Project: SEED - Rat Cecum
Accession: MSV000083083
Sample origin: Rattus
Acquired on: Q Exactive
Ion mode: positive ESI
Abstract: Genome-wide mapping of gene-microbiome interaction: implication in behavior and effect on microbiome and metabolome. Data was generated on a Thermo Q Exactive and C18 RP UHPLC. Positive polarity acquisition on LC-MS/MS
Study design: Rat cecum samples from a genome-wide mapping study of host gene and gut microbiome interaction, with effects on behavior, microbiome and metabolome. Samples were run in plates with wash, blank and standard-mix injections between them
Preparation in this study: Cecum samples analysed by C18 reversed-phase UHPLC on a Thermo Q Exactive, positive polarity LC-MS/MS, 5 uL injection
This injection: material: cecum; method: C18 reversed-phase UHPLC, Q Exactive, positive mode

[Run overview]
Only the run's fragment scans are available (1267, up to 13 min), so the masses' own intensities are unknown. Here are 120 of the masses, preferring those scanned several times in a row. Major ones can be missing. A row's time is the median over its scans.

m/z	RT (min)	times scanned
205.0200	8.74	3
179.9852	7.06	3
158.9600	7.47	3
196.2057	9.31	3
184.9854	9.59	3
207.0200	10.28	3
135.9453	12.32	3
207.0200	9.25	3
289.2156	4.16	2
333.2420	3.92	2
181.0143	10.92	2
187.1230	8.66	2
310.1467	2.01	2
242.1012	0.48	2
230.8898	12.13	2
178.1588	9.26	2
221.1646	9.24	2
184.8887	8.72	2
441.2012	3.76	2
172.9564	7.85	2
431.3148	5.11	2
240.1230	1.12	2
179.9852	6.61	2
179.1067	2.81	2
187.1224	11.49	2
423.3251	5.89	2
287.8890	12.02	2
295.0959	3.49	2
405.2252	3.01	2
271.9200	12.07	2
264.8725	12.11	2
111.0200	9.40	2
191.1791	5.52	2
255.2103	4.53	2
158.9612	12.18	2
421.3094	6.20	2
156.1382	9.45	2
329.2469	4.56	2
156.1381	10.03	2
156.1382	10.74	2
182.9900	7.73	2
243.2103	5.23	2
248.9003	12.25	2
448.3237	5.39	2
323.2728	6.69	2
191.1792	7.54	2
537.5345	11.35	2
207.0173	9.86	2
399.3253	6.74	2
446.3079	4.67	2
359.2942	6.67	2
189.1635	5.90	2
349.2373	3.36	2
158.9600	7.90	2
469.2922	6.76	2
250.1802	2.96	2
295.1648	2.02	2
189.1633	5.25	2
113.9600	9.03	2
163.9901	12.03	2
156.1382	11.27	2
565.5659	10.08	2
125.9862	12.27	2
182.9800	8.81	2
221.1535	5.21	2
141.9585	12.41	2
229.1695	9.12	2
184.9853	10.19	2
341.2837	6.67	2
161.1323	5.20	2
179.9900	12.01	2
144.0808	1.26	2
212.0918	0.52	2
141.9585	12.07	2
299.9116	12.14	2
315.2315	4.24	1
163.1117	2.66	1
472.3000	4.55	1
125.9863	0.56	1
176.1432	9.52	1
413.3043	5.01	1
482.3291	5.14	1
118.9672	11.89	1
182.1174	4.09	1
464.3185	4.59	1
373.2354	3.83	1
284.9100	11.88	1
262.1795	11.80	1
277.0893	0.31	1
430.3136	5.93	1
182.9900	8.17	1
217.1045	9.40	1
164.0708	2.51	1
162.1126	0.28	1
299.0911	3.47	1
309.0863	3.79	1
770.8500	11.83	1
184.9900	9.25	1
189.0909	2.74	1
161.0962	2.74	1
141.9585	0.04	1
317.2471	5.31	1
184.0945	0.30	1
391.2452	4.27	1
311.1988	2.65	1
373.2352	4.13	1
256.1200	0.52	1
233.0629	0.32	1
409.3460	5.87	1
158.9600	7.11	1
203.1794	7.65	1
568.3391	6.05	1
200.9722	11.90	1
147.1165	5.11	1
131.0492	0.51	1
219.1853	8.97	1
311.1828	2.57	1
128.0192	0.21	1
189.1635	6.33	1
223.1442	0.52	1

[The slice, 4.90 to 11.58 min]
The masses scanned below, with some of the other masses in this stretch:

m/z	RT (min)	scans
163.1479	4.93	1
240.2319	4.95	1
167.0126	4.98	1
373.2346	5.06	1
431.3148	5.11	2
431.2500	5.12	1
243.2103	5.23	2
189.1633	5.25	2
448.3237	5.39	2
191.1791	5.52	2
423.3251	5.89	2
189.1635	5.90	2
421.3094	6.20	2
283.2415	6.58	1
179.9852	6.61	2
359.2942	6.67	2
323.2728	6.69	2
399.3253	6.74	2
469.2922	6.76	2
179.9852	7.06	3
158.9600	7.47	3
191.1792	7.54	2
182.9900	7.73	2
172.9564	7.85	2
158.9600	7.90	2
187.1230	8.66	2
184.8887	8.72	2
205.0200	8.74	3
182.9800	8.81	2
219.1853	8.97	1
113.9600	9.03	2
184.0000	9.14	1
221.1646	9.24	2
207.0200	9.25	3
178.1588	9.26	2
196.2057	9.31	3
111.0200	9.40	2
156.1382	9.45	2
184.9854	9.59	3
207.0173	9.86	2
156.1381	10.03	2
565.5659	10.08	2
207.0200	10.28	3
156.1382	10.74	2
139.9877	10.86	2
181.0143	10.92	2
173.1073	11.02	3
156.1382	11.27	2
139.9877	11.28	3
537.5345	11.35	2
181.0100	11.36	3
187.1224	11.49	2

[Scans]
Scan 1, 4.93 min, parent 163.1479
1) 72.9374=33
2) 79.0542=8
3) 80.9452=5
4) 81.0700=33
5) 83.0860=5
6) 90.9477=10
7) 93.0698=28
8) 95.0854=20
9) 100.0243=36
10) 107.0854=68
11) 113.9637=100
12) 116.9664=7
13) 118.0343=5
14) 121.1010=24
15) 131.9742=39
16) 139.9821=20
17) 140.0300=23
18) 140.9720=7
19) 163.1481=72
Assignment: The ion is C12H19+.

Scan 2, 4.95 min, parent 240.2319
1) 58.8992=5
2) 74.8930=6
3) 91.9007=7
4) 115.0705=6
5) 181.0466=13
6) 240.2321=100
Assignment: Ion formula probably C15H30NO+. A better scan would help confirm this.

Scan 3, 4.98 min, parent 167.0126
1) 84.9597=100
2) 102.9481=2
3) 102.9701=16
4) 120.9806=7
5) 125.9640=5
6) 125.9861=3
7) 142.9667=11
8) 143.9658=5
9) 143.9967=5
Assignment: Reads as inorganic or metal-containing ion. (p = 0.80)

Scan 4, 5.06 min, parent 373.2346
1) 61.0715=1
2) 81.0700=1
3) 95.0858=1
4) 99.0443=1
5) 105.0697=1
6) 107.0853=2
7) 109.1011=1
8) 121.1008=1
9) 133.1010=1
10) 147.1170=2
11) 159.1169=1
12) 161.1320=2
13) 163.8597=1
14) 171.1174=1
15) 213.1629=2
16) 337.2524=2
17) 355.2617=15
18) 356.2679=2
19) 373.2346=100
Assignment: Ion formula probably C21H34NaO4+.

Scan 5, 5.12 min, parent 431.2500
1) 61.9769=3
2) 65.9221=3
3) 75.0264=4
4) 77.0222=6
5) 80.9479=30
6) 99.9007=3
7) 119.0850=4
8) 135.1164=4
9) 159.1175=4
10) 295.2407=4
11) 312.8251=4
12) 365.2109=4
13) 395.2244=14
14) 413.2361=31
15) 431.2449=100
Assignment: Fragments with one fitting formula: 135.1164 C10H15+, 119.0850 C9H11+. No confident formula. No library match.

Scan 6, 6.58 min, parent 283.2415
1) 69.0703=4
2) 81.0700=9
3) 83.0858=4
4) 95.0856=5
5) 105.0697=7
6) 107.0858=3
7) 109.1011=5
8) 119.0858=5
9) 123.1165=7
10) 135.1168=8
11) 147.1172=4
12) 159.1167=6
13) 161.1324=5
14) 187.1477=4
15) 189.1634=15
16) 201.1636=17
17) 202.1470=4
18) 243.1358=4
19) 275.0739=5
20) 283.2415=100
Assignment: Ion formula probably C21H31+. (p = 0.83).
Candidates, with the chance of each: 8% C#CC1CC2(C)CCCC2C2CC=C3CCCCC3(C)C12 as [M+H]+ | 8% Allylestrenol, C=CCC1(O)CCC2C3CCC4=CCCCC4C3CCC21C as [M+H-H2O]+ | 7% CC(C=CC1=C(C)CCCC1(C)C)=CC=C1C=C(C)CC1 as [M+H]+ | 3% C=C(C)C1CCC2(C)C(=C(C)C=C3CCC4CCC32C4)C1 as [M+H]+ | 74% other
Peak formulas, by exact mass: 69.0703 C5H9+ | 81.0700 C6H9+ | 83.0858 C6H11+ | 95.0856 C7H11+ | 105.0697 C8H9+ | 107.0858 C8H11+ | 109.1011 C8H13+ | 119.0858 C9H11+ | 123.1165 C9H15+ | 135.1168 C10H15+ | 147.1172 C11H15+ | 159.1167 C12H15+ | 161.1324 C12H17+ | 187.1477 C14H19+ (loss of C7H12) | 189.1634 C14H21+ (loss of C7H10) | 201.1636 C15H21+ (loss of C6H10) | 283.2415 precursor

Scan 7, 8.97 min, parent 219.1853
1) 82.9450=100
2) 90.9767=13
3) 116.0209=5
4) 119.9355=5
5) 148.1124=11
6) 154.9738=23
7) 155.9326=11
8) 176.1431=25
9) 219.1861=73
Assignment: Ion formula probably C14H23N2+. Another ion of the same compound would help confirm this.

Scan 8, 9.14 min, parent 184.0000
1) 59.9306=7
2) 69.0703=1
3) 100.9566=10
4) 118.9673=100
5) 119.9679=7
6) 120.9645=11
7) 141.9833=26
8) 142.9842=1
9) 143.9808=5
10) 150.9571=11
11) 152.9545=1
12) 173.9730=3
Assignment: Reads as inorganic or metal-containing ion. (p = 0.80)

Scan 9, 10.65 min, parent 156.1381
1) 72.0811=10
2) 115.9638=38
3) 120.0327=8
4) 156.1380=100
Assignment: C9H18NO+; most likely C9H17NO as [M+H]+. No structure assigned.

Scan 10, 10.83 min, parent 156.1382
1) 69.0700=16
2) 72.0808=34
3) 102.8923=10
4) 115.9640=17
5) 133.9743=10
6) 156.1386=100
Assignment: C9H18NO+; most likely C9H17NO as [M+H]+. No structure assigned. (p = 0.83).
Candidates for C9H17NO [M+H]+, with the chance of each: 5% 6-aminonon-1-en-4-one, C=CCC(=O)CC(N)CCC | 3% 3,4-di(propan-2-yl)azetidin-2-one, CC(C)C1NC(=O)C1C(C)C | 3% 4-methyl-1-(propan-2-ylamino)pent-3-en-2-one, CC(C)=CC(=O)CNC(C)C | 89% other
Peak formulas, by exact mass: 69.0700 C5H9+ (loss of C4H9NO) | 72.0808 C4H10N+ (loss of C5H8O) | 156.1386 precursor

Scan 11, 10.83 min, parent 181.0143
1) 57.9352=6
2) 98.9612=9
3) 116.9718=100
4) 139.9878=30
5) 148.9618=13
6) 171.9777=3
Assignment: Reads as inorganic or metal-containing ion. (p = 0.80)

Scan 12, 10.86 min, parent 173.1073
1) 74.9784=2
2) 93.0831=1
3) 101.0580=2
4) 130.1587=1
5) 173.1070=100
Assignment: The ion is C11H13N2+. A better scan would help confirm this.

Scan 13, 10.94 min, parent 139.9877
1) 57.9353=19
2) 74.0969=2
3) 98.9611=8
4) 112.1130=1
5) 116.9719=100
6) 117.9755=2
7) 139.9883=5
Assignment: Reads as inorganic or metal-containing ion. (p = 0.80)

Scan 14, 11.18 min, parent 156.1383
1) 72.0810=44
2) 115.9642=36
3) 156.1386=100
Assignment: C9H18NO+; most likely C9H17NO as [M+H]+. No structure assigned. (p = 0.81).
Peak formulas, by exact mass: 72.0810 C4H10N+ (loss of C5H8O) | 156.1386 precursor

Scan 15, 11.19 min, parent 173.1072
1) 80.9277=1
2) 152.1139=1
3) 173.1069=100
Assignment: Ion formula probably C11H13N2+. A better scan would help confirm this.

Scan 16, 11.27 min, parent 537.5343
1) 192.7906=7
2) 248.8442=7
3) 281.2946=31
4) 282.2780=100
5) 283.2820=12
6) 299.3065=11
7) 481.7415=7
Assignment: [M+H]+ of C34H68N2O2; a weak lead is N-[2-(hexadecanoylamino)ethyl]hexadecanamide, CCCCCCCCCCCCCCCC(=O)NCCNC(=O)CCCCCCCCCCCCCCC or something close to it. (p = 0.67).
Peak formulas, by exact mass: 281.2946 C18H37N2+ | 282.2780 C18H36NO+ | 299.3065 C18H39N2O+

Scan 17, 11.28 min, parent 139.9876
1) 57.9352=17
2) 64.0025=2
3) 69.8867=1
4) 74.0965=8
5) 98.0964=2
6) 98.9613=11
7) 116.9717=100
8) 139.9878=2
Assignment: Reads as inorganic or metal-containing ion. A better scan would help confirm this. (p = 0.78)

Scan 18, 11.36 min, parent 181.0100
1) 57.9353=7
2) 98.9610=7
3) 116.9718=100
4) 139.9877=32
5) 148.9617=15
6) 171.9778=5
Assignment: Reads as inorganic or metal-containing ion. (p = 0.80)

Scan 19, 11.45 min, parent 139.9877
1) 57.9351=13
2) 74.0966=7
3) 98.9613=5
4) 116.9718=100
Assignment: Reads as inorganic or metal-containing ion. (p = 0.80)

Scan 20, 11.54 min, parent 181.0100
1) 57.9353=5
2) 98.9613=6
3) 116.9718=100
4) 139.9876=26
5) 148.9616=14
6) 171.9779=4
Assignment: Reads as inorganic or metal-containing ion. (p = 0.80)

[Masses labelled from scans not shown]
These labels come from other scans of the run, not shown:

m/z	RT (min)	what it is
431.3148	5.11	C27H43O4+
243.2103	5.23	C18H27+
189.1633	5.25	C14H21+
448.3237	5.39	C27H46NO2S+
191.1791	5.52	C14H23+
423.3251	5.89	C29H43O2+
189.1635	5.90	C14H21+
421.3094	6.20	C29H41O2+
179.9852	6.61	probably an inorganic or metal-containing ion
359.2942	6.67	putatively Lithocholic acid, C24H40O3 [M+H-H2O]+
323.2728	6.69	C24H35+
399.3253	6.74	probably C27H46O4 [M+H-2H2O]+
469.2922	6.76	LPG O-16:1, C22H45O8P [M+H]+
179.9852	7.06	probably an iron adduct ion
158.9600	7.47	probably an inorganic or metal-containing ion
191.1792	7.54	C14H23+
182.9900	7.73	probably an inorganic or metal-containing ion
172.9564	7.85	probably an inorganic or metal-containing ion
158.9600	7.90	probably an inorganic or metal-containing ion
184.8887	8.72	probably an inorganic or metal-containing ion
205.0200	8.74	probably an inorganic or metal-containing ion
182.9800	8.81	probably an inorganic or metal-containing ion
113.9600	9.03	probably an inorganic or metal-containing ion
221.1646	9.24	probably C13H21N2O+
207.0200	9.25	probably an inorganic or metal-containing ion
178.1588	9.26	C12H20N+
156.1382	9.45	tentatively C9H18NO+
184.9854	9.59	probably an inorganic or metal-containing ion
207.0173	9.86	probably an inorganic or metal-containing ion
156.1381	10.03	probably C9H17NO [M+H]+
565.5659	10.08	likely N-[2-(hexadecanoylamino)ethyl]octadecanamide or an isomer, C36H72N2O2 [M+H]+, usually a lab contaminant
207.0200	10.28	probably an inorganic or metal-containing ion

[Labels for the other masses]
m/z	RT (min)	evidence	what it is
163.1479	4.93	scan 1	probably C12H19+
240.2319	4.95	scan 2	tentatively C15H30NO+
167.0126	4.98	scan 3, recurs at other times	probably an inorganic or metal-containing ion (perhaps background, or a peak's tail)
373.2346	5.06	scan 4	tentatively C21H34NaO4+
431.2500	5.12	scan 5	not assigned
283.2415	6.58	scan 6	tentatively C21H31+
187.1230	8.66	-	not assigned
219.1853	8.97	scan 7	tentatively C14H23N2+
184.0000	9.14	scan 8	probably an inorganic or metal-containing ion
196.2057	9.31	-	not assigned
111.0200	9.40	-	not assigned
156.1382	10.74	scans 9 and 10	probably C9H17NO [M+H]+
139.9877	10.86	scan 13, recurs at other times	probably an inorganic or metal-containing ion (perhaps background, or a peak's tail)
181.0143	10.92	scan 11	probably an inorganic or metal-containing ion
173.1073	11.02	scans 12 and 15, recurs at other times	probably C11H13N2+ (perhaps background, or a peak's tail)
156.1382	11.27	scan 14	probably C9H17NO [M+H]+
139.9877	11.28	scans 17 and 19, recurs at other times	probably an inorganic or metal-containing ion (perhaps background, or a peak's tail)
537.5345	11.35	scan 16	tentatively N-[2-(hexadecanoylamino)ethyl]hexadecanamide or an isomer, C34H68N2O2 [M+H]+, usually a lab contaminant
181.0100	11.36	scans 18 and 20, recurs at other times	probably an inorganic or metal-containing ion (perhaps background, or a peak's tail)
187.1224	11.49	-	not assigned